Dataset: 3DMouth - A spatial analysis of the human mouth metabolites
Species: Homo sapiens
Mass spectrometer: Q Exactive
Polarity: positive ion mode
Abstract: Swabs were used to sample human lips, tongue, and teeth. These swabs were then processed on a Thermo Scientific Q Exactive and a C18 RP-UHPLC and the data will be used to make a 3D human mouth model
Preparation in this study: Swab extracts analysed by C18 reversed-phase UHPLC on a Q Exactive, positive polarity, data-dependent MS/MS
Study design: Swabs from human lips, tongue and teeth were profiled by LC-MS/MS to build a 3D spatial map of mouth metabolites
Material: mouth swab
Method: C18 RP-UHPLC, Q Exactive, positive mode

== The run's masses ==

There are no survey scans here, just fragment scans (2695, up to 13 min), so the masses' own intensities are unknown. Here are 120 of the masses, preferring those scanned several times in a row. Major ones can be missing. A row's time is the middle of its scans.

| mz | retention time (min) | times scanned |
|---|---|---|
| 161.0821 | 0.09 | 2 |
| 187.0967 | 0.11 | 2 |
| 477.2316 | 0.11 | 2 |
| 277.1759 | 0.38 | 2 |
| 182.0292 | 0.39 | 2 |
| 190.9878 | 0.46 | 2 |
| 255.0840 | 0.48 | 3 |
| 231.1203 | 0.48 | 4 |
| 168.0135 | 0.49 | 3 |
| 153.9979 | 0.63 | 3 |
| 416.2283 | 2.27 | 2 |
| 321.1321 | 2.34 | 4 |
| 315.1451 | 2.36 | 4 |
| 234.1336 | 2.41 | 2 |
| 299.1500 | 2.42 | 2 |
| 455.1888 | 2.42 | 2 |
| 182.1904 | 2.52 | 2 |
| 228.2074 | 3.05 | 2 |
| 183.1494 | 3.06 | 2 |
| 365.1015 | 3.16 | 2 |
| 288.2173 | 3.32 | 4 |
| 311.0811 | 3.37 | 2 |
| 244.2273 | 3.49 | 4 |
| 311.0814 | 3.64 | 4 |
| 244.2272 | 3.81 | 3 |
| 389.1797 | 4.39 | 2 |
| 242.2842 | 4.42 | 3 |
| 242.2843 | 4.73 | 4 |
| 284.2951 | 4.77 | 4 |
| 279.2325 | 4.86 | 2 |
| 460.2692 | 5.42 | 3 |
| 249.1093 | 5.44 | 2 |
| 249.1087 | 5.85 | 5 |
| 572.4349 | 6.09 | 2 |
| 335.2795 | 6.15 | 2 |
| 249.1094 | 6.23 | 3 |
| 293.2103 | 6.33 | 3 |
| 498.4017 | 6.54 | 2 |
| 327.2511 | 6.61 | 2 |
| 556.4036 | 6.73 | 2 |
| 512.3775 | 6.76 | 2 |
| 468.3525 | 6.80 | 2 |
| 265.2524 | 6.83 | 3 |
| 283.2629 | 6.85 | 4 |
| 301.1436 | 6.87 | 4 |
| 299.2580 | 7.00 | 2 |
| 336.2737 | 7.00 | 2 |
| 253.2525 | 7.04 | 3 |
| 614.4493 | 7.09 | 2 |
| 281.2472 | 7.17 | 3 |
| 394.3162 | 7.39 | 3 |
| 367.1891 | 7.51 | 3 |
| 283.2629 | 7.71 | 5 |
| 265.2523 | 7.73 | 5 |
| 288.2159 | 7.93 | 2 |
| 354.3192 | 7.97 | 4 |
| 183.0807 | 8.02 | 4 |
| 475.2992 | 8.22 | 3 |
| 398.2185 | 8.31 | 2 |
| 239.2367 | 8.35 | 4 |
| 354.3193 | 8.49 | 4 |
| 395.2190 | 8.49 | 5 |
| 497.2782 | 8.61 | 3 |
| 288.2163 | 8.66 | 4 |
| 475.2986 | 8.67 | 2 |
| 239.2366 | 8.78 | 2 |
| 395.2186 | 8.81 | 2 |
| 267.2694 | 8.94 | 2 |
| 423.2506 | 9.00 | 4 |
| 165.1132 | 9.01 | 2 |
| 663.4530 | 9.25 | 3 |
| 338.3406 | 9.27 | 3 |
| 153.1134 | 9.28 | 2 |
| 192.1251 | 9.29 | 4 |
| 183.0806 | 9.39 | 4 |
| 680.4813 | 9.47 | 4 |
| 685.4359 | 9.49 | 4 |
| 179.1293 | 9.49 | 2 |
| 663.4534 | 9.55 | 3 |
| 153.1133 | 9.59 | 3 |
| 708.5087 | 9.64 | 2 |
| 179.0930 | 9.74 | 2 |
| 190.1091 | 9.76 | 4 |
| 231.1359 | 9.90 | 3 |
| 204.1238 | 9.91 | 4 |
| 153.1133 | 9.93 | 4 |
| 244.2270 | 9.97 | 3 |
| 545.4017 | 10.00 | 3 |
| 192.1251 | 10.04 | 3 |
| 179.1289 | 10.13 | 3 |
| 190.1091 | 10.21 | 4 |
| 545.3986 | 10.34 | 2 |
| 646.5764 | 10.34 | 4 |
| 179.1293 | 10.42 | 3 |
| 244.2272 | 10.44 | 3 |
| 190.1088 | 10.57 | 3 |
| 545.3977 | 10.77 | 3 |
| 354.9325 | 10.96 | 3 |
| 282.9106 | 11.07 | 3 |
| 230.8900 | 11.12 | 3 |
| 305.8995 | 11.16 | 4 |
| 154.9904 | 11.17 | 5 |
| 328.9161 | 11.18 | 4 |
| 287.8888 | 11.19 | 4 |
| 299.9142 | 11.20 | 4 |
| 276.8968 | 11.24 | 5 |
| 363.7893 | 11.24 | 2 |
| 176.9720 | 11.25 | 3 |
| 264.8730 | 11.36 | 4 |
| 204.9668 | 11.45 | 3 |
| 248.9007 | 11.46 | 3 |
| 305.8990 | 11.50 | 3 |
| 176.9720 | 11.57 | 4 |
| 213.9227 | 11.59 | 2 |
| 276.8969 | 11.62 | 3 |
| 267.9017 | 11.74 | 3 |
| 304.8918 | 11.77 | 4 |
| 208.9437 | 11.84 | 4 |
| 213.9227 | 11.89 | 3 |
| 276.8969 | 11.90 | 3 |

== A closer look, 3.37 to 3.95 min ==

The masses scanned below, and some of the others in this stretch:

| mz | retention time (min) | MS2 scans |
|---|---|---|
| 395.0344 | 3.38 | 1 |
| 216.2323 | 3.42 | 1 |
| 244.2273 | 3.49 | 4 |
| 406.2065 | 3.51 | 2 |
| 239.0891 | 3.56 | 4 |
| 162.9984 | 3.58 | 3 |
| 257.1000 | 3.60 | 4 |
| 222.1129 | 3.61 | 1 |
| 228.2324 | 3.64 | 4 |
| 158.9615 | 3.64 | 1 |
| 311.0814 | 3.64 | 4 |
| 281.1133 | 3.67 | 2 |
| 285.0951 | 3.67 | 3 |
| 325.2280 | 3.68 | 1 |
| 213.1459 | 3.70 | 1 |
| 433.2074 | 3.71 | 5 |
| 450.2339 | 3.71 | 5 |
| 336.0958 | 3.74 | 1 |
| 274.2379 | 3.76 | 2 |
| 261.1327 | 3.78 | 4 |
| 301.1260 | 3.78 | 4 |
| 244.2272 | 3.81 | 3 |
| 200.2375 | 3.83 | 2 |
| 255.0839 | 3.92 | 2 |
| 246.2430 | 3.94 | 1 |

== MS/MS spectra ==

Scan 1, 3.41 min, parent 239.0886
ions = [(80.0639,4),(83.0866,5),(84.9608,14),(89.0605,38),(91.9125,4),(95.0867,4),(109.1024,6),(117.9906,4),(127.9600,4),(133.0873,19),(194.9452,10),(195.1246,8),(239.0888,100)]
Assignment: Fragments with one fitting formula: 109.1024 C8H13+, 95.0867 C7H11+, 89.0605 C4H9O2+, 83.0866 C6H11+.

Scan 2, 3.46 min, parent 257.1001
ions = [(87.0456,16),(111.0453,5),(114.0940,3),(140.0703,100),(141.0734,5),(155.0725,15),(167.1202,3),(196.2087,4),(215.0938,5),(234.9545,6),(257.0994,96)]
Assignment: Ion formula probably C10H18NaO6+. Another ion of the same compound would help confirm this.

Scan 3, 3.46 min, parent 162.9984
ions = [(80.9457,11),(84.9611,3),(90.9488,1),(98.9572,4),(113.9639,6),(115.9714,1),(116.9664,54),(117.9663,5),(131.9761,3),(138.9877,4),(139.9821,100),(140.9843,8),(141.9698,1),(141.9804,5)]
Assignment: Reads as inorganic or metal-containing ion.

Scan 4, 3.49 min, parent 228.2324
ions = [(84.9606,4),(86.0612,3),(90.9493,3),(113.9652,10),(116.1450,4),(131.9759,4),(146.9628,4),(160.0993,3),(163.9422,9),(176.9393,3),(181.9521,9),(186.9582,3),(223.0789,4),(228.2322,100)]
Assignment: Ion formula probably C14H30NO+. This scan alone may not settle the call.

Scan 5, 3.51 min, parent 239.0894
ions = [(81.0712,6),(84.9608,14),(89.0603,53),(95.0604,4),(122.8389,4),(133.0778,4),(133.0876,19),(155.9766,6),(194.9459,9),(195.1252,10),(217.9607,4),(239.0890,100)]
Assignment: [M+Na]+ of C10H16O5; best candidate, uncertain: Lactone G (AA-DEG), O=C1CCCCC(=O)OCCOCCO1. Another ion of the same compound would help confirm this.
Peaks: 239.0890 C10H16NaO5+ precursor; 133.0876 C6H13O3+; 89.0603 C4H9O2+; 81.0712 C6H9+

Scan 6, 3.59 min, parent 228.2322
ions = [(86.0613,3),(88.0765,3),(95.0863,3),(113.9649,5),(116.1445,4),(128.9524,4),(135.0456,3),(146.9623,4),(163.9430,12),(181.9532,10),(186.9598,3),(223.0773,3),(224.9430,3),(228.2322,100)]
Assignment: Ion formula probably C14H30NO+. This scan alone may not settle the call.

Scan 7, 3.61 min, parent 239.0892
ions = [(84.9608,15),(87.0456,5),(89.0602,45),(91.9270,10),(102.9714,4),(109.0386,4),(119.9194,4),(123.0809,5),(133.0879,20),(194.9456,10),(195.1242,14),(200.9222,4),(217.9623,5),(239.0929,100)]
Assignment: Fragments with one fitting formula: 89.0602 C4H9O2+, 87.0456 C4H7O2+.

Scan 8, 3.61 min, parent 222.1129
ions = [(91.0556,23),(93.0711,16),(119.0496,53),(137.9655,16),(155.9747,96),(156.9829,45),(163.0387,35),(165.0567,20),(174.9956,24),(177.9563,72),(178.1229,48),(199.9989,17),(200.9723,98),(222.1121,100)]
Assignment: The ion is C12H16NO3+. Some main peaks are unassigned, so the spectrum may be mixed.

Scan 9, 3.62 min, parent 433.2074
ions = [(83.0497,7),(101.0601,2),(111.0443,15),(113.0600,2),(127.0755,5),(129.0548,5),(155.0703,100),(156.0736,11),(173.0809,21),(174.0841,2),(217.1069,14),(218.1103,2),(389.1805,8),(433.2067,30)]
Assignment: [M+H]+ of C20H32O10; best candidate, uncertain: 1,4,7,14,17,20-hexaoxacyclohexacosane-8,13,21,26-tetrone, O=C1CCCCC(=O)OCCOCCOC(=O)CCCCC(=O)OCCOCCO1.
Candidates for C20H32O10 [M+H]+, with the chance of each: 1,4,7,14,17,20-hexaoxacyclohexacosane-8,13,21,26-tetrone, O=C1CCCCC(=O)OCCOCCOC(=O)CCCCC(=O)OCCOCCO1 (0.67); something else (0.33)
Peaks: 433.2067 C20H33O10+ precursor; 389.1805 C18H29O9+ (C2H4O lost); 217.1069 C10H17O5+; 173.0809 C8H13O4+; 155.0703 C8H11O3+; 129.0548 C6H9O3+; 127.0755 C7H11O2+; 111.0443 C6H7O2+; 83.0497 C5H7O+

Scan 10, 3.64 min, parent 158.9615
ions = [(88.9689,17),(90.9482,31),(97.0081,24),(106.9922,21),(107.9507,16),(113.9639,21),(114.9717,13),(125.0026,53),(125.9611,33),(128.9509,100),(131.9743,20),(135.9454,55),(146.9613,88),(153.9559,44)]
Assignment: Reads as salt cluster ion.

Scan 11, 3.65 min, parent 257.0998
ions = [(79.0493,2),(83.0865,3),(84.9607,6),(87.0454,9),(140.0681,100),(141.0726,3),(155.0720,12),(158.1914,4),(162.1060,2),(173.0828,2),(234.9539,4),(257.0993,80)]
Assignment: The ion is C10H18NaO6+. Another ion of the same compound would help confirm this.

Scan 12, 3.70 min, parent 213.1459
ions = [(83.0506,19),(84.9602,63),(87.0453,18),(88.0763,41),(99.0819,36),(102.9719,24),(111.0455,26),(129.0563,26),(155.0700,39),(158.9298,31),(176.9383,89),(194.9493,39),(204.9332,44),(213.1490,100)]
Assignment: No confident match or formula.

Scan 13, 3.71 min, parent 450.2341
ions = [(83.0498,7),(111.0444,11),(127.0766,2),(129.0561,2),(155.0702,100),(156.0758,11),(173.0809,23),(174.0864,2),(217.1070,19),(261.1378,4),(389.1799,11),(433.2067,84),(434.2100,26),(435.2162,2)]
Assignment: Likely 1,4,7,14,17,20-hexaoxacyclohexacosane-8,13,21,26-tetrone, O=C1CCCCC(=O)OCCOCCOC(=O)CCCCC(=O)OCCOCCO1 (C20H32O10, [M+NH4]+).
Candidates for C20H32O10 [M+NH4]+, with the chance of each: 1,4,7,14,17,20-hexaoxacyclohexacosane-8,13,21,26-tetrone, O=C1CCCCC(=O)OCCOCCOC(=O)CCCCC(=O)OCCOCCO1 (0.74); something else (0.26)
Peaks: 433.2067 C20H33O10+ (NH3 lost); 389.1799 C18H29O9+ (C2H7NO lost); 217.1070 C10H17O5+; 173.0809 C8H13O4+; 155.0702 C8H11O3+; 111.0444 C6H7O2+; 83.0498 C5H7O+

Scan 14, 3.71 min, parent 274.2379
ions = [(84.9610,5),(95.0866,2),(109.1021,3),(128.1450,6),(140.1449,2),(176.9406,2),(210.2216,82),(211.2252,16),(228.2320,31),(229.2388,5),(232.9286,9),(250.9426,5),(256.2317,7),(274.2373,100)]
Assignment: Ion C15H32NO3+, likely [M+H]+ of C15H31NO3; structure open. This scan alone may not settle the call.
Peaks: 274.2373 C15H32NO3+ precursor; 228.2320 C14H30NO+ (CH2O2 lost); 210.2216 C14H28N+ (CH2O2 + H2O lost); 128.1450 C8H18N+

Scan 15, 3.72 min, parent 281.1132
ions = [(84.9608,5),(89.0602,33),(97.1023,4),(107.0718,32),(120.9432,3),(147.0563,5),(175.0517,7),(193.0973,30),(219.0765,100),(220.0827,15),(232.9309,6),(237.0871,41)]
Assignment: Fragments with one fitting formula: 89.0602 C4H9O2+. Tentative formulas, best first: C13H17N2O5+, score 0.32.

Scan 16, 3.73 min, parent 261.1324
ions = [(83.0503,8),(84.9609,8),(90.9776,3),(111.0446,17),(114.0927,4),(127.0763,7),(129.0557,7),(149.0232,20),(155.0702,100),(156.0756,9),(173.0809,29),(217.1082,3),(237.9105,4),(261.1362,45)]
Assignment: Likely magnesium adduct ion: MgC12H19N3O2+.

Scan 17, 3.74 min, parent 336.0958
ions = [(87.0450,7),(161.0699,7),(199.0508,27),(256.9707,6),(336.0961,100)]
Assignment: Ion C16H15N3NaO4+, likely [M+Na]+ of C16H15N3O4; structure open. This scan alone may not settle the call.
Peaks: 336.0961 C16H15N3NaO4+ precursor; 199.0508 C11H7N2O2+; 161.0699 C7H10N2NaO+; 87.0450 C4H7O2+

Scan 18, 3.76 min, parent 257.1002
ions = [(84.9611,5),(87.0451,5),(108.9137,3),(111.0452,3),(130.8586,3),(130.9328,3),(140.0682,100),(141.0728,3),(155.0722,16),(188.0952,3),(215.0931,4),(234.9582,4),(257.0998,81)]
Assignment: The ion is C10H18NaO6+. Another ion of the same compound would help confirm this.

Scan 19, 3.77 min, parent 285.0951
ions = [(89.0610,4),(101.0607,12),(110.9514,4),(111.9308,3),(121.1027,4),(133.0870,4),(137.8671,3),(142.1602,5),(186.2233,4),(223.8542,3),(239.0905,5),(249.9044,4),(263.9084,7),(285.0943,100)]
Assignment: The ion is C11H18NaO7+. Another ion of the same compound would help confirm this.

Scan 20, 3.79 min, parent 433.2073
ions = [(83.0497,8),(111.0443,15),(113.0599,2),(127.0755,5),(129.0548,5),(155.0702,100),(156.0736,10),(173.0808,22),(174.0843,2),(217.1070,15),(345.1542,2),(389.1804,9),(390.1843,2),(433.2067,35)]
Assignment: [M+H]+ of C20H32O10; best candidate, uncertain: 1,4,7,14,17,20-hexaoxacyclohexacosane-8,13,21,26-tetrone, O=C1CCCCC(=O)OCCOCCOC(=O)CCCCC(=O)OCCOCCO1.
Candidates for C20H32O10 [M+H]+, with the chance of each: 1,4,7,14,17,20-hexaoxacyclohexacosane-8,13,21,26-tetrone, O=C1CCCCC(=O)OCCOCCOC(=O)CCCCC(=O)OCCOCCO1 (0.67); something else (0.33)
Peaks: 433.2067 C20H33O10+ precursor; 389.1804 C18H29O9+ (C2H4O lost); 217.1070 C10H17O5+; 173.0808 C8H13O4+; 155.0702 C8H11O3+; 129.0548 C6H9O3+; 127.0755 C7H11O2+; 111.0443 C6H7O2+; 83.0497 C5H7O+

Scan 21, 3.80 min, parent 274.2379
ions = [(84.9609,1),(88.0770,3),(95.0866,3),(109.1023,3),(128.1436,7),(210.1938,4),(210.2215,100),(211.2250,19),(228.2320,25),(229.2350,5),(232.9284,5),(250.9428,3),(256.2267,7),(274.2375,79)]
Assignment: Ion C15H32NO3+, likely [M+H]+ of C15H31NO3; structure open. This scan alone may not settle the call.
Peaks: 274.2375 C15H32NO3+ precursor; 256.2267 C15H30NO2+ (H2O lost); 228.2320 C14H30NO+ (CH2O2 lost); 210.2215 C14H28N+ (CH2O2 + H2O lost); 128.1436 C8H18N+

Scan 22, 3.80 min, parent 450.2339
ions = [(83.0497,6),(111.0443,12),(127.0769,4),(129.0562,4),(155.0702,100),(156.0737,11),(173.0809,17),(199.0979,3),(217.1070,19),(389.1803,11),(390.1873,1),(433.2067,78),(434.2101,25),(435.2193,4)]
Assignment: Likely 1,4,7,14,17,20-hexaoxacyclohexacosane-8,13,21,26-tetrone, O=C1CCCCC(=O)OCCOCCOC(=O)CCCCC(=O)OCCOCCO1 (C20H32O10, [M+NH4]+).
Candidates for C20H32O10 [M+NH4]+, with the chance of each: 1,4,7,14,17,20-hexaoxacyclohexacosane-8,13,21,26-tetrone, O=C1CCCCC(=O)OCCOCCOC(=O)CCCCC(=O)OCCOCCO1 (0.74); something else (0.26)
Peaks: 433.2067 C20H33O10+ (NH3 lost); 389.1803 C18H29O9+ (C2H7NO lost); 217.1070 C10H17O5+; 173.0809 C8H13O4+; 155.0702 C8H11O3+; 111.0443 C6H7O2+; 83.0497 C5H7O+

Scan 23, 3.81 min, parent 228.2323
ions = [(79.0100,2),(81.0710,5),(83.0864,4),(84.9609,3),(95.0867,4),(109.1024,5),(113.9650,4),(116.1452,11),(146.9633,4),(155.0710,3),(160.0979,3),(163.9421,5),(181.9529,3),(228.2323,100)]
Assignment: Ion C14H30NO+, likely [M+H]+ of C14H29NO; structure open.
Peaks: 228.2323 C14H30NO+ precursor; 116.1452 C7H18N+; 109.1024 C8H13+; 95.0867 C7H11+; 83.0864 C6H11+; 81.0710 C6H9+

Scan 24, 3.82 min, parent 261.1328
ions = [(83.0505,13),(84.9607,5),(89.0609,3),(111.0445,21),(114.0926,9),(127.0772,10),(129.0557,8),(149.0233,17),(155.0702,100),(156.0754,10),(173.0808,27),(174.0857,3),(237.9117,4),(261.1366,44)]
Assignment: Likely magnesium adduct ion: MgC12H19N3O2+.

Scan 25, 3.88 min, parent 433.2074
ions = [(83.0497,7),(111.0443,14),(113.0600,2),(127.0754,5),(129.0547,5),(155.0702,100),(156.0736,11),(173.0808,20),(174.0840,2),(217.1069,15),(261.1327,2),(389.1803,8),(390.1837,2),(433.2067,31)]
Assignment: [M+H]+ of C20H32O10; best candidate, uncertain: 1,4,7,14,17,20-hexaoxacyclohexacosane-8,13,21,26-tetrone, O=C1CCCCC(=O)OCCOCCOC(=O)CCCCC(=O)OCCOCCO1. Likely class: Carboxylic acids and derivatives.
Candidates for C20H32O10 [M+H]+, with the chance of each: 1,4,7,14,17,20-hexaoxacyclohexacosane-8,13,21,26-tetrone, O=C1CCCCC(=O)OCCOCCOC(=O)CCCCC(=O)OCCOCCO1 (0.67); something else (0.33)
Peaks: 433.2067 C20H33O10+ precursor; 389.1803 C18H29O9+ (C2H4O lost); 217.1069 C10H17O5+; 173.0808 C8H13O4+; 155.0702 C8H11O3+; 129.0547 C6H9O3+; 127.0754 C7H11O2+; 111.0443 C6H7O2+; 83.0497 C5H7O+

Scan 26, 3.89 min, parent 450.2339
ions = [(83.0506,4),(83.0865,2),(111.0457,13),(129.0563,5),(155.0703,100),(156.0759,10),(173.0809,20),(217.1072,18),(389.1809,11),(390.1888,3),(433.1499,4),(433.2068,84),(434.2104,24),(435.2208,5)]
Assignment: Likely 1,4,7,14,17,20-hexaoxacyclohexacosane-8,13,21,26-tetrone, O=C1CCCCC(=O)OCCOCCOC(=O)CCCCC(=O)OCCOCCO1 (C20H32O10, [M+NH4]+). Likely class: Carboxylic acids and derivatives.
Candidates for C20H32O10 [M+NH4]+, with the chance of each: 1,4,7,14,17,20-hexaoxacyclohexacosane-8,13,21,26-tetrone, O=C1CCCCC(=O)OCCOCCOC(=O)CCCCC(=O)OCCOCCO1 (0.74); something else (0.26)
Peaks: 433.2068 C20H33O10+ (NH3 lost); 389.1809 C18H29O9+ (C2H7NO lost); 217.1072 C10H17O5+; 173.0809 C8H13O4+; 155.0703 C8H11O3+; 129.0563 C6H9O3+; 111.0457 C6H7O2+; 83.0506 C5H7O+

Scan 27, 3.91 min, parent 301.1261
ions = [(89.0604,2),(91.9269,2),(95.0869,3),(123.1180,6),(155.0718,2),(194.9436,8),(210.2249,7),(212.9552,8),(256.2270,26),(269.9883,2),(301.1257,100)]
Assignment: Fragments with one fitting formula: 123.1180 C9H15+, 95.0869 C7H11+, 89.0604 C4H9O2+.

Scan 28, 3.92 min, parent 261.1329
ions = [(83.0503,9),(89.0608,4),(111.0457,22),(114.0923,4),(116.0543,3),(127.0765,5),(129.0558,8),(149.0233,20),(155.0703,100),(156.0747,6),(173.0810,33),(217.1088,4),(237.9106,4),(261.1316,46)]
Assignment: Likely magnesium adduct ion: MgC12H19N3O2+.

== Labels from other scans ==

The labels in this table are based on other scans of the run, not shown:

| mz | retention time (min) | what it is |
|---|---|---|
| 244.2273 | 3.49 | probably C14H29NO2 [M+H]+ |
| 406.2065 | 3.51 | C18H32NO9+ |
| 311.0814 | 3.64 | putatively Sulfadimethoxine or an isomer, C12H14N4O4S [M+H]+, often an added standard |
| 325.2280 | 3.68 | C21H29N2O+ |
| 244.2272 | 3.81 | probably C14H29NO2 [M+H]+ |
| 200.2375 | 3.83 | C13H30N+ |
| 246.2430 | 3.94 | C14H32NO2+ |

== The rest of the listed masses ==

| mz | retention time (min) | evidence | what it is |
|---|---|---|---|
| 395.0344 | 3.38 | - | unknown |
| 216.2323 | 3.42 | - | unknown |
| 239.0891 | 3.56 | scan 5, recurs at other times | tentatively Lactone G (AA-DEG), C10H16O5 [M+Na]+, usually a lab contaminant (perhaps background, or a peak's tail) |
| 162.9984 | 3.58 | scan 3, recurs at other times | probably an inorganic or metal-containing ion (perhaps background, or a peak's tail) |
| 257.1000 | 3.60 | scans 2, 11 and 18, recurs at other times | tentatively C10H18NaO6+ (perhaps background, or a peak's tail) |
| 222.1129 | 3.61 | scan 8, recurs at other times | probably C12H16NO3+ (the spectrum may be mixed) (perhaps background, or a peak's tail) |
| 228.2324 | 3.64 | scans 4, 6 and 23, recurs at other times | probably C14H29NO [M+H]+ (perhaps background, or a peak's tail) |
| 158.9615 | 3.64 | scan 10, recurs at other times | probably a salt cluster ion (perhaps background, or a peak's tail) |
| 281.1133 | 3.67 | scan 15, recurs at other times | unknown (perhaps background, or a peak's tail) |
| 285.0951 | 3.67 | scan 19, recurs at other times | probably C11H18NaO7+ (perhaps background, or a peak's tail) |
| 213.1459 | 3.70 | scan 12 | unknown |
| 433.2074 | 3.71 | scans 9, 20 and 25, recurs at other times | tentatively 1,4,7,14,17,20-hexaoxacyclohexacosane-8,13,21,26-tetrone, C20H32O10 [M+H]+, usually a lab contaminant (perhaps background, or a peak's tail) |
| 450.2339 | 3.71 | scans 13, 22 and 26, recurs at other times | likely 1,4,7,14,17,20-hexaoxacyclohexacosane-8,13,21,26-tetrone, C20H32O10 [M+NH4]+, usually a lab contaminant (perhaps background, or a peak's tail) |
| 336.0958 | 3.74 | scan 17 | probably C16H15N3O4 [M+Na]+ |
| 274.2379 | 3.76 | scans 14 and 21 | probably C15H31NO3 [M+H]+ |
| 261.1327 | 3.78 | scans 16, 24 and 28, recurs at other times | probably a magnesium adduct ion (perhaps background, or a peak's tail) |
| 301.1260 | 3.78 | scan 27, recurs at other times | unknown (perhaps background, or a peak's tail) |
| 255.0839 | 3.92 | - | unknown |